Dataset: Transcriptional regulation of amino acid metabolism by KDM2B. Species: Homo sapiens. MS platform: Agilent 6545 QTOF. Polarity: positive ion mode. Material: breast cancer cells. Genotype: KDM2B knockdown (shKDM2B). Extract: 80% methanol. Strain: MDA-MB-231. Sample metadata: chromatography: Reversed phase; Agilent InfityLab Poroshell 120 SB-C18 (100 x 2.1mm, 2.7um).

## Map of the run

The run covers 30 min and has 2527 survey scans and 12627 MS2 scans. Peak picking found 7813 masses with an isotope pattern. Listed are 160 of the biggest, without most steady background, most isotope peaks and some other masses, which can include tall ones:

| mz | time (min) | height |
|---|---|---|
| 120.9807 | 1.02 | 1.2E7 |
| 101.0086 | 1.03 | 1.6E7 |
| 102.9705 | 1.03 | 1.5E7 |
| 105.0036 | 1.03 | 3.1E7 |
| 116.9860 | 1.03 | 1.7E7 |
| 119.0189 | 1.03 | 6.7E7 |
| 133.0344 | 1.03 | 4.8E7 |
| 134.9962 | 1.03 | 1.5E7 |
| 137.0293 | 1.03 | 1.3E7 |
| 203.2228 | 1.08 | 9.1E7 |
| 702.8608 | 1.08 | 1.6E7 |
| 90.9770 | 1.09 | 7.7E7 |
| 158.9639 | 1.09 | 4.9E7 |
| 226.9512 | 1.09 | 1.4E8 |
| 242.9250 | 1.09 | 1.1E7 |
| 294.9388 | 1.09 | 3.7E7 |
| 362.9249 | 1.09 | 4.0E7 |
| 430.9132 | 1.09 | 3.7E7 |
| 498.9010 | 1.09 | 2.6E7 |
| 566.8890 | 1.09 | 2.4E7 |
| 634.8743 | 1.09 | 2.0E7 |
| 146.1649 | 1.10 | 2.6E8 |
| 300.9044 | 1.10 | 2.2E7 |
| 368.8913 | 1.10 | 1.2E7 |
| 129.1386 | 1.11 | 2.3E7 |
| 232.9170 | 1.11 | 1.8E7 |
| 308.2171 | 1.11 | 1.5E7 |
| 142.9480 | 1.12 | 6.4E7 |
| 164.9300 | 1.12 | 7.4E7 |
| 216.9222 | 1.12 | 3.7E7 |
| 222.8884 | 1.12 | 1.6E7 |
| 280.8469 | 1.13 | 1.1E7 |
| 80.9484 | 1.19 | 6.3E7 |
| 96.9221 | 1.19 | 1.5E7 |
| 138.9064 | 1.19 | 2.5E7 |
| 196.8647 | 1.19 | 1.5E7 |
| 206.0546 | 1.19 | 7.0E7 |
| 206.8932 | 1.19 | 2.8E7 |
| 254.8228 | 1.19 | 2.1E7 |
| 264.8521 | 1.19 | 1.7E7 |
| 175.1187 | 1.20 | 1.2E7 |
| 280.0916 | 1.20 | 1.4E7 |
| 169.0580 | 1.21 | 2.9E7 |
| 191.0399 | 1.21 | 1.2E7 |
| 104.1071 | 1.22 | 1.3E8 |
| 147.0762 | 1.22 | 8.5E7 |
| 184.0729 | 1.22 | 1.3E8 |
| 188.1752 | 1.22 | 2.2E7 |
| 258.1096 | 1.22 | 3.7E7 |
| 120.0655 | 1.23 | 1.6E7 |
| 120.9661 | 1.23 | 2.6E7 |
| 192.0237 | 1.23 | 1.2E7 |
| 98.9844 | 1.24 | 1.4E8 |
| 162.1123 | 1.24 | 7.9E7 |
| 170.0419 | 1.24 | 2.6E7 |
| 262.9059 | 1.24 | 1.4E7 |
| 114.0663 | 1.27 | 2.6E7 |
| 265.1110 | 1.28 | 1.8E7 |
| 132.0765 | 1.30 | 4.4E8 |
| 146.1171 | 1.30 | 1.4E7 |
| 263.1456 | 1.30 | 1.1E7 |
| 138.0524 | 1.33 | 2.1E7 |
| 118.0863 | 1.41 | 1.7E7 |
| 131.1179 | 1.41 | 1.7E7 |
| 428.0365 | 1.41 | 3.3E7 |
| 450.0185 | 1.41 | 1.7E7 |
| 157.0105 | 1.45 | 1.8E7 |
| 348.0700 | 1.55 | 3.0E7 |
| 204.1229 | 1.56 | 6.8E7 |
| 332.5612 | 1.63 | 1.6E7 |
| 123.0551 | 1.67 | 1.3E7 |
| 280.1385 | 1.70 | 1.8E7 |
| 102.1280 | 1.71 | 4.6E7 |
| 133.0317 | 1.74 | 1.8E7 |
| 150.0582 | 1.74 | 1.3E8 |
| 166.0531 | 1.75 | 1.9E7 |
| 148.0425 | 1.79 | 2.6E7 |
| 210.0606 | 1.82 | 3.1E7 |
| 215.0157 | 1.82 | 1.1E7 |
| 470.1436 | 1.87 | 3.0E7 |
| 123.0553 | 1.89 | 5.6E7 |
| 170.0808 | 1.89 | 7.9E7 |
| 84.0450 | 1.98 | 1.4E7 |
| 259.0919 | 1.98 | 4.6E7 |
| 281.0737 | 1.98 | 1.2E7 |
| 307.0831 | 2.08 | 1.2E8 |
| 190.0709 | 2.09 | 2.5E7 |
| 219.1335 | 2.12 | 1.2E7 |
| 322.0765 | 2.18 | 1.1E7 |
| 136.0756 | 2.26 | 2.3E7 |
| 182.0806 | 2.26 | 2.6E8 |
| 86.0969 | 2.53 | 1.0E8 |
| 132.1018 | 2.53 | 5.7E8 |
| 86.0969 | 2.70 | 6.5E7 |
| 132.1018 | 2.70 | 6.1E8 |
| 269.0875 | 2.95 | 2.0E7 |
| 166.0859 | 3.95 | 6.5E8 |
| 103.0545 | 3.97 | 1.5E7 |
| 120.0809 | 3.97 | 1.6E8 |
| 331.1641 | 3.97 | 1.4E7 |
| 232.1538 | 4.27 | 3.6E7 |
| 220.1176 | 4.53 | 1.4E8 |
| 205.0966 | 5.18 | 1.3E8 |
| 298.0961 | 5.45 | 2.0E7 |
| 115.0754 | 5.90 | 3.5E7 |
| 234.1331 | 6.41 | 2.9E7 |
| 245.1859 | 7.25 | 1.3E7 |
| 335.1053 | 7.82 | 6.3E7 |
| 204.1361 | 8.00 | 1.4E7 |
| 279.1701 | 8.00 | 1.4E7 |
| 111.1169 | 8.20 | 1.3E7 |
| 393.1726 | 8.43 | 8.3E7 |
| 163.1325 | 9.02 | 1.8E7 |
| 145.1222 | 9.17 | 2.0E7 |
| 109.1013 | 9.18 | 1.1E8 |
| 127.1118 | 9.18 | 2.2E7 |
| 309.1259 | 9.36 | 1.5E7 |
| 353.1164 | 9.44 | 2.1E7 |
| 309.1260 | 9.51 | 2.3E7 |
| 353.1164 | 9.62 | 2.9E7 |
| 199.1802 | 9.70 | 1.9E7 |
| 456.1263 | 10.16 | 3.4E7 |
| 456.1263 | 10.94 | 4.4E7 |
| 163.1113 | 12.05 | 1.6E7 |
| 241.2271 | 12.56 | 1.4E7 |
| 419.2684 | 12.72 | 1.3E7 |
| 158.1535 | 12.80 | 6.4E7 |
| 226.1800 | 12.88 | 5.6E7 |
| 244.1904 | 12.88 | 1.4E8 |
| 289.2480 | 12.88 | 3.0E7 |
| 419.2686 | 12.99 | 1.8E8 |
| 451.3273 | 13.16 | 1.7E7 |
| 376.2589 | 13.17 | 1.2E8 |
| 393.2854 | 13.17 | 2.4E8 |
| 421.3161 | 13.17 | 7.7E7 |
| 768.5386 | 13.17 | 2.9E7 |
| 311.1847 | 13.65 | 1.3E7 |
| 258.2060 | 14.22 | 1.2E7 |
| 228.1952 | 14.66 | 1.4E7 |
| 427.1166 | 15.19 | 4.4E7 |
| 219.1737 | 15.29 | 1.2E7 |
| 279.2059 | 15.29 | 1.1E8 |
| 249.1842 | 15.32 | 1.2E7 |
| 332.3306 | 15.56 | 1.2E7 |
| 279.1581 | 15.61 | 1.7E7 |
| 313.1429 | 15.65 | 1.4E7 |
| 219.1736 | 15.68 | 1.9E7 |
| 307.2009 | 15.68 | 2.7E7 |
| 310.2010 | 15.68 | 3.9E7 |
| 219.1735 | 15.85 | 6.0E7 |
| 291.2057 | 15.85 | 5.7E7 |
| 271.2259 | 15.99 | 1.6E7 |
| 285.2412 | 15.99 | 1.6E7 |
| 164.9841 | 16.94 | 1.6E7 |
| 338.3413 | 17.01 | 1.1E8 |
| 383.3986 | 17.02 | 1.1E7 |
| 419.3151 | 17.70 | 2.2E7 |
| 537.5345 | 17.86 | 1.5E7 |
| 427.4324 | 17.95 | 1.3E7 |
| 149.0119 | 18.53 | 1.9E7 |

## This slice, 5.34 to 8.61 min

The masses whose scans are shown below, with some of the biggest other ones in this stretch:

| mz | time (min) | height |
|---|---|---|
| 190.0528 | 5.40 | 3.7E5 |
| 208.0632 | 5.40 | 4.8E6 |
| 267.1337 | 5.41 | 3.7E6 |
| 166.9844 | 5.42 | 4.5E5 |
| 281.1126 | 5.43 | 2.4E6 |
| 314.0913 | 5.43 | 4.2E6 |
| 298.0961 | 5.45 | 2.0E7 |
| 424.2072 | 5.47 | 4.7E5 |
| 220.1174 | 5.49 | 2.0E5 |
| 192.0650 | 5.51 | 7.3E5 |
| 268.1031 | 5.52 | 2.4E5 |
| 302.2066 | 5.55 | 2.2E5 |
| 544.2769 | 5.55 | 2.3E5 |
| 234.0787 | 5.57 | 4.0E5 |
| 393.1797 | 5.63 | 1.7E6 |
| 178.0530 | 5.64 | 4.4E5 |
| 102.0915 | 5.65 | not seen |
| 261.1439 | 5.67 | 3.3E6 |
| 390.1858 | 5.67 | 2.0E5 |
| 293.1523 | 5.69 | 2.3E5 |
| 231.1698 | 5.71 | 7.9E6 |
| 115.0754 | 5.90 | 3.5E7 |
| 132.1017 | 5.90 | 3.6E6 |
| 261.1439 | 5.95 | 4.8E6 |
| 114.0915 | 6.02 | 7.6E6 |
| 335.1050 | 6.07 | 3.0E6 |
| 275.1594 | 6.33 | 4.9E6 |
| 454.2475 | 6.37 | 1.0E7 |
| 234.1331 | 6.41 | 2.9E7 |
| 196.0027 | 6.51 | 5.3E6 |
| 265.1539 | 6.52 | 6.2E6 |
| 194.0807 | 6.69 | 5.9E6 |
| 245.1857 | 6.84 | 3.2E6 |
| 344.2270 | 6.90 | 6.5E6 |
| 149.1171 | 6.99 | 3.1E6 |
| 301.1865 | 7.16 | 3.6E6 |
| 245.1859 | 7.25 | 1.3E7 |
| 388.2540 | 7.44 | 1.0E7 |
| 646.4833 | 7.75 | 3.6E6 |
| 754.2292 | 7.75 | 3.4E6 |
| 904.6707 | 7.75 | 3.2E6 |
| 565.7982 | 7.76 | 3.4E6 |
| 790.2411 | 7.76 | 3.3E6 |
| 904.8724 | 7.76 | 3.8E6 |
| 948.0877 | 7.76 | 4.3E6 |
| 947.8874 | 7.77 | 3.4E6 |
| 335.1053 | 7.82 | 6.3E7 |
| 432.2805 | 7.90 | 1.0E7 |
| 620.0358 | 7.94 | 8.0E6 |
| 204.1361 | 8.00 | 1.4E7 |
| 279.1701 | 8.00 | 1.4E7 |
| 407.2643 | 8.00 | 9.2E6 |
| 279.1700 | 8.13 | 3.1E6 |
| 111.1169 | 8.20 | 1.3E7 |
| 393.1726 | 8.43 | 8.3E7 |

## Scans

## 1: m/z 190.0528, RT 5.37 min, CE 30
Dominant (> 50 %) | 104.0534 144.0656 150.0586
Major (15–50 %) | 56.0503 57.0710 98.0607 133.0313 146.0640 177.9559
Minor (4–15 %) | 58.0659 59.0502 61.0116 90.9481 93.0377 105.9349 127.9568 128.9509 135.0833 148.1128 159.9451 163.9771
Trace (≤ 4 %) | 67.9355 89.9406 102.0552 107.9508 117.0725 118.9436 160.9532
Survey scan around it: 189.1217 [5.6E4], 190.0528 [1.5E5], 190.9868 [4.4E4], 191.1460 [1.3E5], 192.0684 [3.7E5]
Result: Ion formula C7H12NO3S+; adduct and structure open. (p = 0.99).
Annotated peaks: 146.0640 C6H12NOS+; 144.0656 C6H10NO3+; 133.0313 C5H9O2S+; 104.0534 C4H10NS+; 98.0607 C5H8NO+; 93.0377 C3H9OS+; 61.0116 C2H5S+; 59.0502 C3H7O+; 58.0659 C3H8N+; 57.0710 C4H9+; 56.0503 C3H6N+

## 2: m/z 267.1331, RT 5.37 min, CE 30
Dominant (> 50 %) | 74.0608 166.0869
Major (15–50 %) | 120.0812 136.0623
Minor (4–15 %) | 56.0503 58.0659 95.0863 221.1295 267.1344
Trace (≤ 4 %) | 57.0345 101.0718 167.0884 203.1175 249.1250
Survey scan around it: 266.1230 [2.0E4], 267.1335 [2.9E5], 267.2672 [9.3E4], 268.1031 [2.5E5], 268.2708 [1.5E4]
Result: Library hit: H-Thr-Phe-OH; C13H18N2O4; [M+H]+; CC(O)C(N)C(=O)NC(Cc1ccccc1)C(=O)O.
Annotated peaks: 267.1344 C13H19N2O4+ (precursor); 249.1250 C13H17N2O3+; 221.1295 C12H17N2O2+; 166.0869 C9H12NO2+ (*NC(Cc1ccccc1)C(=O)O); 120.0812 C8H10N+ phenylalanine immonium; 101.0718 C4H9N2O+; 74.0608 C3H8NO+; 58.0659 C3H8N+; 57.0345 C3H5O+; 56.0503 C3H6N+

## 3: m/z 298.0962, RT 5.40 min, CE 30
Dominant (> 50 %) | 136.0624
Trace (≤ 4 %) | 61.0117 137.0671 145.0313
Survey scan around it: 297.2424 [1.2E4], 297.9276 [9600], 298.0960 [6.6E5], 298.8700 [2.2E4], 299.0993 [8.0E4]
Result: Putatively 5'-methylthioadenosine (C11H15N5O3S, [M+H]+): CSCC1OC(n2cnc3c(N)ncnc32)C(O)C1O.
Annotated peaks: 136.0624 C5H6N5+ protonated adenine; 61.0117 C2H5S+

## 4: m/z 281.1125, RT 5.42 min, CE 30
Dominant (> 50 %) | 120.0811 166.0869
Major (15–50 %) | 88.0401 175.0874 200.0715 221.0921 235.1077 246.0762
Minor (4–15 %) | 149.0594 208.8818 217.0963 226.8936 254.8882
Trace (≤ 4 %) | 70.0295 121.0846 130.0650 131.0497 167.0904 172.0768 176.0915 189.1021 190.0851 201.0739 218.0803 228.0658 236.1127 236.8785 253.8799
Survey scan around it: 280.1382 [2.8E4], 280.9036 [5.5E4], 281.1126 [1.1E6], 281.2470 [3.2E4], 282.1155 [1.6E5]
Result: Asp-Phe, C13H16N2O5, [M+H]+, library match (level 2). SMILES NC(CC(=O)O)C(=O)NC(Cc1ccccc1)C(=O)O.
Annotated peaks: 246.0762 C13H12NO4+; 235.1077 C12H15N2O3+; 228.0658 C13H10NO3+; 221.0921 C11H13N2O3+ (*C(N)C(=O)NC(Cc1ccccc1)C(=O)O); 200.0715 C12H10NO2+; 189.1021 C11H13N2O+; 175.0874 C10H11N2O+; 172.0768 C11H10NO+; 166.0869 C9H12NO2+ (*NC(Cc1ccccc1)C(=O)O); 149.0594 C9H9O2+ (*C(Cc1ccccc1)C(=O)O); 131.0497 C9H7O+; 130.0650 C9H8N+; 120.0811 C8H10N+ phenylalanine immonium; 88.0401 C3H6NO2+; 70.0295 C3H4NO+

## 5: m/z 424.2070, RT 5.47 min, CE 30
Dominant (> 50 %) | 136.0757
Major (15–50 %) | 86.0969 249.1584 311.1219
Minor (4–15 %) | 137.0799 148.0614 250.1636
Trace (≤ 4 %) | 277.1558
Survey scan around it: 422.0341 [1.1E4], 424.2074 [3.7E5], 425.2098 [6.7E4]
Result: C20H30N3O7+; most likely C20H29N3O7 as [M+H]+. No structure assigned. (p = 0.97).
Structure candidates for C20H29N3O7 [M+H]+, most likely first: Tyr-Leu-Glu, CC(C)CC(NC(=O)C(N)Cc1ccc(O)cc1)C(=O)NC(CCC(=O)O)C(=O)O, p=0.49; Tyr-Ile-Glu, CCC(C)C(NC(=O)C(N)Cc1ccc(O)cc1)C(=O)NC(CCC(=O)O)C(=O)O, p=0.05; none of these, p=0.46
Annotated peaks: 148.0614 C5H10NO4+; 136.0757 C8H10NO+; 86.0969 C5H12N+

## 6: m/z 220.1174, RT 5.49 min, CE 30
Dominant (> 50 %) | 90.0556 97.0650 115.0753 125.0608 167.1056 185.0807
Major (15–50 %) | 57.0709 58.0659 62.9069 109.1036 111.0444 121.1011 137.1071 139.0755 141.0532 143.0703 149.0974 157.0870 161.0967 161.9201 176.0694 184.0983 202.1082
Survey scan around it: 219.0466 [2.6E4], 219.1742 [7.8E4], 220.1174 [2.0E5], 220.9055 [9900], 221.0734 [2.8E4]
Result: Ion formula C9H18NO5+; adduct and structure open. (p = 0.99).
Annotated peaks: 202.1082 C9H16NO4+; 185.0807 C9H13O4+; 184.0983 C9H14NO3+; 157.0870 C8H13O3+; 143.0703 C7H11O3+; 139.0755 C8H11O2+; 125.0608 C7H9O2+; 115.0753 C6H11O2+; 111.0444 C6H7O2+; 97.0650 C6H9O+; 57.0709 C4H9+

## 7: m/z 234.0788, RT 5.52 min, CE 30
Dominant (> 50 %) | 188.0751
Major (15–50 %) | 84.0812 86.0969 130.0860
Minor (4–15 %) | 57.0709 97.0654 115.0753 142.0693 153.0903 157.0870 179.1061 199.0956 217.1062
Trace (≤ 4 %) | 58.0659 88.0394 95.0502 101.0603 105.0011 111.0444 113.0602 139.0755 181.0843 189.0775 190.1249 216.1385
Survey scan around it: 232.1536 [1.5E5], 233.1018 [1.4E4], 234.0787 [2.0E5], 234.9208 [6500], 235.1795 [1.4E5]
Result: C9H16NO4S+; most likely C9H15NO4S as [M+H]+. No structure assigned. (p = 0.99). Class: Carboxylic acids and derivatives.
Structure candidates for C9H15NO4S [M+H]+, most likely first: CC(C)CC1(C(=O)O)NC(C(=O)O)CS1 (in silico), p=0.15; none of these, p=0.85
Annotated peaks: 188.0751 C8H14NO2S+; 157.0870 C8H13O3+; 142.0693 C7H12NS+; 130.0860 C6H12NO2+; 115.0753 C6H11O2+; 97.0654 C6H9O+; 86.0969 C5H12N+; 84.0812 C5H10N+; 57.0709 C4H9+

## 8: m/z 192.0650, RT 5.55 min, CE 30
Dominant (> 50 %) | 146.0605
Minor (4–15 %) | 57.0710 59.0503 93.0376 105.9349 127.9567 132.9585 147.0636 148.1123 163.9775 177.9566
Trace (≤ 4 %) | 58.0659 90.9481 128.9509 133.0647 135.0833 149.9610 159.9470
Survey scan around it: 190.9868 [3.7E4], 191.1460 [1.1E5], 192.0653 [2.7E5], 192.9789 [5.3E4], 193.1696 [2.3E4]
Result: C10H10NO3+; most likely C10H9NO3 as [M+H]+. No structure assigned. (p = 1.00).
Structure candidates for C10H9NO3 [M+H]+, most likely first: 5-hydroxyindole-3-acetic acid, O=C(O)Cc1c[nH]c2ccc(O)cc12, p=0.17; none of these, p=0.83
Annotated peaks: 146.0605 C9H8NO+

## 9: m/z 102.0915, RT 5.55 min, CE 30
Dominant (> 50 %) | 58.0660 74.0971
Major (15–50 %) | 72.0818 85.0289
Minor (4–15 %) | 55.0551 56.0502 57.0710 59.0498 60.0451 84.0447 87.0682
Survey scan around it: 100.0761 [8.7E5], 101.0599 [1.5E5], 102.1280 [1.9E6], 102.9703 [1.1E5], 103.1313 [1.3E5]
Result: Ion formula C5H12NO+; adduct and structure open. (p = 0.93).
Annotated peaks: 74.0971 C4H12N+; 72.0818 C4H10N+; 60.0451 C2H6NO+; 59.0498 C3H7O+; 58.0660 C3H8N+; 57.0710 C4H9+; 56.0502 C3H6N+; 55.0551 C4H7+

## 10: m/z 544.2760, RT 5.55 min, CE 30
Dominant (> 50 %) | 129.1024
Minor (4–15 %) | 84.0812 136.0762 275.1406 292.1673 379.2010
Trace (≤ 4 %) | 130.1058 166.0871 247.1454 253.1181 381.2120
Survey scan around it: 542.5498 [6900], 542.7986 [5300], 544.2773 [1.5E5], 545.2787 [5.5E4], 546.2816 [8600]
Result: Fragments with one fitting formula: 136.0762 C8H10NO+, 129.1024 C6H13N2O+, 84.0812 C5H10N+. Formula: undetermined. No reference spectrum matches.

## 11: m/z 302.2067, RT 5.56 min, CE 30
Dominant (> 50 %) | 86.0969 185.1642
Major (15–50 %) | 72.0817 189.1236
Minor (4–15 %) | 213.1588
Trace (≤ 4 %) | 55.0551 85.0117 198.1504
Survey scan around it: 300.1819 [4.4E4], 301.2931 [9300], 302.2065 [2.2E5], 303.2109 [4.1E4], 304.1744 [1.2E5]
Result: Ion formula C14H28N3O4+; adduct and structure open. (p = 1.00).
Annotated peaks: 189.1236 C8H17N2O3+; 86.0969 C5H12N+; 72.0817 C4H10N+

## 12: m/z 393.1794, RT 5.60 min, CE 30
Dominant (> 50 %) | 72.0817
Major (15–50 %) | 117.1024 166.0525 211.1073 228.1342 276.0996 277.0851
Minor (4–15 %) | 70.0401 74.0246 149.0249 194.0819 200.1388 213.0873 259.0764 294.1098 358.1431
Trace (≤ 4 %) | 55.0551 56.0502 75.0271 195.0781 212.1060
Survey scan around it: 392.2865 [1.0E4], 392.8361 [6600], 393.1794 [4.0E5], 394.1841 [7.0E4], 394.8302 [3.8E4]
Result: C15H29N4O6S+; most likely C15H28N4O6S as [M+H]+. No structure assigned. (p = 0.99).
Structure candidates for C15H28N4O6S [M+H]+, most likely first: CC(C)C(N)C(=O)NC(CCC(N)=O)C(=O)NC(CCS(C)=O)C(=O)O (in silico), p=0.22; none of these, p=0.78
Annotated peaks: 358.1431 C15H24N3O5S+; 277.0851 C10H17N2O5S+; 259.0764 C10H15N2O4S+; 228.1342 C10H18N3O3+; 213.0873 C9H13N2O4+; 194.0819 C10H12NO3+; 117.1024 C5H13N2O+; 74.0246 C2H4NO2+; 72.0817 C4H10N+

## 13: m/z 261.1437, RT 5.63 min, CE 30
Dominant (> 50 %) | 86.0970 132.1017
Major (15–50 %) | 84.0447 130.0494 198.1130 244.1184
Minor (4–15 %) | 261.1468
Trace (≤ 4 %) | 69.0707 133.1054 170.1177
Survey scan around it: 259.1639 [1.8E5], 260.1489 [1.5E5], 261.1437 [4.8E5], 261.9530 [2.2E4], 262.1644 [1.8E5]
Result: Putatively gamma-Glutamylleucine (C11H20N2O5, [M+H]+): C(CC(N)C(=O)O)C(O)=NC(CC(C)C)C(=O)O Isomers are not excluded.
Annotated peaks: 261.1468 C11H21N2O5+ (precursor); 244.1184 C11H18NO5+; 198.1130 C10H16NO3+; 170.1177 C9H16NO2+; 132.1017 C6H14NO2+; 130.0494 C5H8NO3+; 86.0970 C5H12N+; 84.0447 C4H6NO+

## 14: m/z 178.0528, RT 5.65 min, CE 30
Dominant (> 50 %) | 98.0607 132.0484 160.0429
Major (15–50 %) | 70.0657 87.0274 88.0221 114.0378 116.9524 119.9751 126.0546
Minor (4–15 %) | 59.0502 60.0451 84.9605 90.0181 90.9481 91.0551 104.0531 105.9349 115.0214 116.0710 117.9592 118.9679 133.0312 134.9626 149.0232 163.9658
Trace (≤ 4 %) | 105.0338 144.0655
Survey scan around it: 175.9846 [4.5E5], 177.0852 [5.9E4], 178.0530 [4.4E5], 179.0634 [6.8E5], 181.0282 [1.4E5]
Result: C6H12NO3S+; most likely C6H11NO3S as [M+H]+. No structure assigned. (p = 0.99).
Annotated peaks: 160.0429 C6H10NO2S+; 132.0484 C5H10NOS+; 126.0546 C6H8NO2+; 119.9751 C2H2NO3S+; 116.0710 C5H10NO2+; 115.0214 C5H7OS+; 114.0378 C5H8NS+; 104.0531 C4H10NS+; 98.0607 C5H8NO+; 90.0181 C2H4NO3+; 88.0221 C3H6NS+; 87.0274 C4H7S+; 70.0657 C4H8N+; 60.0451 C2H6NO+; 59.0502 C3H7O+

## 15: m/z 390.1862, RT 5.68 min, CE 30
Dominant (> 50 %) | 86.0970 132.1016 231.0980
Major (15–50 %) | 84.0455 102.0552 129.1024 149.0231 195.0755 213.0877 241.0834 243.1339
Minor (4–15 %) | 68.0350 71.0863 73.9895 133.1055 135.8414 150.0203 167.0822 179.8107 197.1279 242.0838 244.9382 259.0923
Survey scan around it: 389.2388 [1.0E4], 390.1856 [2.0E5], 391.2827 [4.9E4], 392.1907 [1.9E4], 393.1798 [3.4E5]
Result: Tentatively Glu-Glu-Leu, CC(C)CC(NC(=O)C(CCC(=O)O)NC(=O)C(N)CCC(=O)O)C(=O)O or a related isomer (C16H27N3O8, [M+H]+). (p = 0.52).
Structure candidates for C16H27N3O8 [M+H]+, most likely first: Glu-Glu-Leu, CC(C)CC(NC(=O)C(CCC(=O)O)NC(=O)C(N)CCC(=O)O)C(=O)O, p=0.34; Glu-Glu-Ile, CCC(C)C(NC(=O)C(CCC(=O)O)NC(=O)C(N)CCC(=O)O)C(=O)O, p=0.10; none of these, p=0.56
Annotated peaks: 259.0923 C10H15N2O6+; 243.1339 C11H19N2O4+; 241.0834 C10H13N2O5+; 231.0980 C9H15N2O5+; 213.0877 C9H13N2O4+; 167.0822 C8H11N2O2+; 149.0231 C8H5O3+; 132.1016 C6H14NO2+; 129.1024 C6H13N2O+; 102.0552 C4H8NO2+; 86.0970 C5H12N+; 84.0455 C4H6NO+; 71.0863 C5H11+

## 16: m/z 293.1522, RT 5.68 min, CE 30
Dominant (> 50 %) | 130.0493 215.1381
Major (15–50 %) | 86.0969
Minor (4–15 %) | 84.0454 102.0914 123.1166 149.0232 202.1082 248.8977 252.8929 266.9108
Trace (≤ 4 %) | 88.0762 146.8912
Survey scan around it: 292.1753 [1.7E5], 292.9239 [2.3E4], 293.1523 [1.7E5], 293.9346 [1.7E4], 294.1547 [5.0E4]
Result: Fragments with one fitting formula: 123.1166 C9H15+, 102.0914 C5H12NO+, 86.0969 C5H12N+. Formula: undetermined. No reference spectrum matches.

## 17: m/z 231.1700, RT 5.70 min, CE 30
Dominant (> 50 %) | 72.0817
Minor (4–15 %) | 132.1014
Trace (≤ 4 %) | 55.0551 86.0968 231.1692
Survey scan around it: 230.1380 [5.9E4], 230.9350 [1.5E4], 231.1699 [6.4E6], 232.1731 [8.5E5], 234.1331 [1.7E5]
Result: C11H23N2O3+; most likely C11H22N2O3 as [M+H]+. No structure assigned. (p = 1.00). Class: Carboxylic acids and derivatives.
Structure candidates for C11H22N2O3 [M+H]+, most likely first: Valylleucine, CC(C)CC(NC(=O)C(N)C(C)C)C(=O)O, p=0.08; ValylIsoleucine, CCC(C)C(NC(=O)C(N)C(C)C)C(=O)O, p=0.05; none of these, p=0.87
Annotated peaks: 231.1692 C11H23N2O3+ (precursor); 132.1014 C6H14NO2+; 72.0817 C4H10N+

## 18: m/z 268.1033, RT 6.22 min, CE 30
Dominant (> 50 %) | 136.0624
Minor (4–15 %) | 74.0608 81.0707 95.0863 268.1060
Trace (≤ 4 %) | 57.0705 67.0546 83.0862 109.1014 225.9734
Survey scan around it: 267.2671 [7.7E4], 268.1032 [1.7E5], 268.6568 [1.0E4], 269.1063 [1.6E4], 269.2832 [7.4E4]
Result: [M+H]+ of C10H13N5O4; probably Adenosine, Nc1ncnc2c1ncn2C1OC(CO)C(O)C1O or a near isomer. (p = 0.78).
Structure candidates for C10H13N5O4 [M+H]+, most likely first: Adenosine, Nc1ncnc2c1ncn2C1OC(CO)C(O)C1O, p=0.39; none of these, p=0.61
Annotated peaks: 268.1060 C10H14N5O4+ (precursor); 136.0624 C5H6N5+; 95.0863 C7H11+; 81.0707 C6H9+; 74.0608 C3H8NO+

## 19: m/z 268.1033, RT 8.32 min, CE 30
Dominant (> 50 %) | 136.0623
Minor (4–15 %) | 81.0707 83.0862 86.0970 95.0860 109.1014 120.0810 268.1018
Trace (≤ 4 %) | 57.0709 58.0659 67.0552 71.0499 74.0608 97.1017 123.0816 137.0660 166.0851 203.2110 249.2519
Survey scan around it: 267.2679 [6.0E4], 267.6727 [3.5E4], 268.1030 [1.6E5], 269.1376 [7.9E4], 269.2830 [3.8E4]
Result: [M+H]+ of C10H13N5O4; probably Adenosine, Nc1ncnc2c1ncn2C1OC(CO)C(O)C1O or a near isomer. (p = 0.78). Class: Purine nucleosides.
Structure candidates for C10H13N5O4 [M+H]+, most likely first: Adenosine, Nc1ncnc2c1ncn2C1OC(CO)C(O)C1O, p=0.39; none of these, p=0.61
Annotated peaks: 268.1018 C10H14N5O4+ (precursor); 136.0623 C5H6N5+; 120.0810 C8H10N+; 95.0860 C7H11+; 83.0862 C6H11+; 81.0707 C6H9+

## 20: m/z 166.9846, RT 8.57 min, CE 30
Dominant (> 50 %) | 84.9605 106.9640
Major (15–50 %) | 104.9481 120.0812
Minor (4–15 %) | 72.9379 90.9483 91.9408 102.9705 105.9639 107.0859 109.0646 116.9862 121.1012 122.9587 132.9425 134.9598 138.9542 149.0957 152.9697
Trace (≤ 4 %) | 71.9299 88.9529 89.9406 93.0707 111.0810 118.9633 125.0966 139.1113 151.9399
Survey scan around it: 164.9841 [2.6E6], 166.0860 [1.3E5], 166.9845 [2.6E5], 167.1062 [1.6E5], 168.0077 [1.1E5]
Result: Reads as inorganic or metal-containing ion. (p = 0.80)

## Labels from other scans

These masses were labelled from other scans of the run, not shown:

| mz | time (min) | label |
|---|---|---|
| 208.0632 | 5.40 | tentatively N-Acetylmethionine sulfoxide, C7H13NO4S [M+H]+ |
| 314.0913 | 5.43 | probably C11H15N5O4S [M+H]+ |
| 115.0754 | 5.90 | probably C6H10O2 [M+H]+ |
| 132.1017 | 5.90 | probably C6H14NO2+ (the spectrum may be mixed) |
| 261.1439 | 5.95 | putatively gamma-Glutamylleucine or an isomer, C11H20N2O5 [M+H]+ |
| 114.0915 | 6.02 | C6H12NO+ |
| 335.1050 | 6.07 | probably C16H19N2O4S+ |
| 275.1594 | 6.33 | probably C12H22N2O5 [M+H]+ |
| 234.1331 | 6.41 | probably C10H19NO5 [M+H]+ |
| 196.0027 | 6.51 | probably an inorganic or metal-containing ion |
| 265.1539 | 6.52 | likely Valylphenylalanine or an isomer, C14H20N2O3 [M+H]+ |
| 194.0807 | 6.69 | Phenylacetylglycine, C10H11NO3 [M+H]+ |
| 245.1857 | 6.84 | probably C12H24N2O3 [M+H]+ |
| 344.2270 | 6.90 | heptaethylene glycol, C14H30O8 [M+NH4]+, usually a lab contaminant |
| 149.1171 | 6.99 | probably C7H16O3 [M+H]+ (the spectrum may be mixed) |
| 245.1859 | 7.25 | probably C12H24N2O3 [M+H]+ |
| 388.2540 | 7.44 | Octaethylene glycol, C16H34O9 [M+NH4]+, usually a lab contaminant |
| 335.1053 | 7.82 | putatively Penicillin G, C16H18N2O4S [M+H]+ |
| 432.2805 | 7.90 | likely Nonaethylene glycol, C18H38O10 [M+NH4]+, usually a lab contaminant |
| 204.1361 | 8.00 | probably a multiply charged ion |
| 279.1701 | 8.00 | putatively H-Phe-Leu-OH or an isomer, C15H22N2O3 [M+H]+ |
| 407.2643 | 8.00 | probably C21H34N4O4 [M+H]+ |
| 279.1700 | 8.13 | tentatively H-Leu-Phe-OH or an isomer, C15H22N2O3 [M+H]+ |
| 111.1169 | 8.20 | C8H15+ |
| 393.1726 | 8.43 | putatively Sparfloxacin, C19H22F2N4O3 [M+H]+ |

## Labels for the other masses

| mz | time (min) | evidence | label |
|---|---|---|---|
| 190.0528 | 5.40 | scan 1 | C7H12NO3S+ |
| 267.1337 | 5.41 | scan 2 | putatively H-Thr-Phe-OH, C13H18N2O4 [M+H]+ |
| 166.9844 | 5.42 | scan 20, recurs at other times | probably an inorganic or metal-containing ion (perhaps background, or a peak's tail) |
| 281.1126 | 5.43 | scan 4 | putatively Asp-Phe, C13H16N2O5 [M+H]+ |
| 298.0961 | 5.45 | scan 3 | putatively 5'-methylthioadenosine, C11H15N5O3S [M+H]+ |
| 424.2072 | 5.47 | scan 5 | probably C20H29N3O7 [M+H]+ |
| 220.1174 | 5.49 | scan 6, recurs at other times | C9H18NO5+ (perhaps background, or a peak's tail) |
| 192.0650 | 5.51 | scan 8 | probably C10H9NO3 [M+H]+ |
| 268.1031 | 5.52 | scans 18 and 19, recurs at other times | likely Adenosine or an isomer, C10H13N5O4 [M+H]+ (perhaps background, or a peak's tail) |
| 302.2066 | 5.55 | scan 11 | C14H28N3O4+ |
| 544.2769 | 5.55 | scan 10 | not assigned |
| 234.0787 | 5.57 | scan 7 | probably C9H15NO4S [M+H]+ |
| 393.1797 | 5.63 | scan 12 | probably C15H28N4O6S [M+H]+ |
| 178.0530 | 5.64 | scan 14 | probably C6H11NO3S [M+H]+ |
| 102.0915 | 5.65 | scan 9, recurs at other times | C5H12NO+ (not in the survey scan, so doubtful) (perhaps background, or a peak's tail) |
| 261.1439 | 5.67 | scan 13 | putatively gamma-Glutamylleucine or an isomer, C11H20N2O5 [M+H]+ |
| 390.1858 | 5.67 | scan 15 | tentatively Glu-Glu-Leu or an isomer, C16H27N3O8 [M+H]+ |
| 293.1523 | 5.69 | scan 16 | not assigned |
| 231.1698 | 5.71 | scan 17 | probably C11H22N2O3 [M+H]+ |
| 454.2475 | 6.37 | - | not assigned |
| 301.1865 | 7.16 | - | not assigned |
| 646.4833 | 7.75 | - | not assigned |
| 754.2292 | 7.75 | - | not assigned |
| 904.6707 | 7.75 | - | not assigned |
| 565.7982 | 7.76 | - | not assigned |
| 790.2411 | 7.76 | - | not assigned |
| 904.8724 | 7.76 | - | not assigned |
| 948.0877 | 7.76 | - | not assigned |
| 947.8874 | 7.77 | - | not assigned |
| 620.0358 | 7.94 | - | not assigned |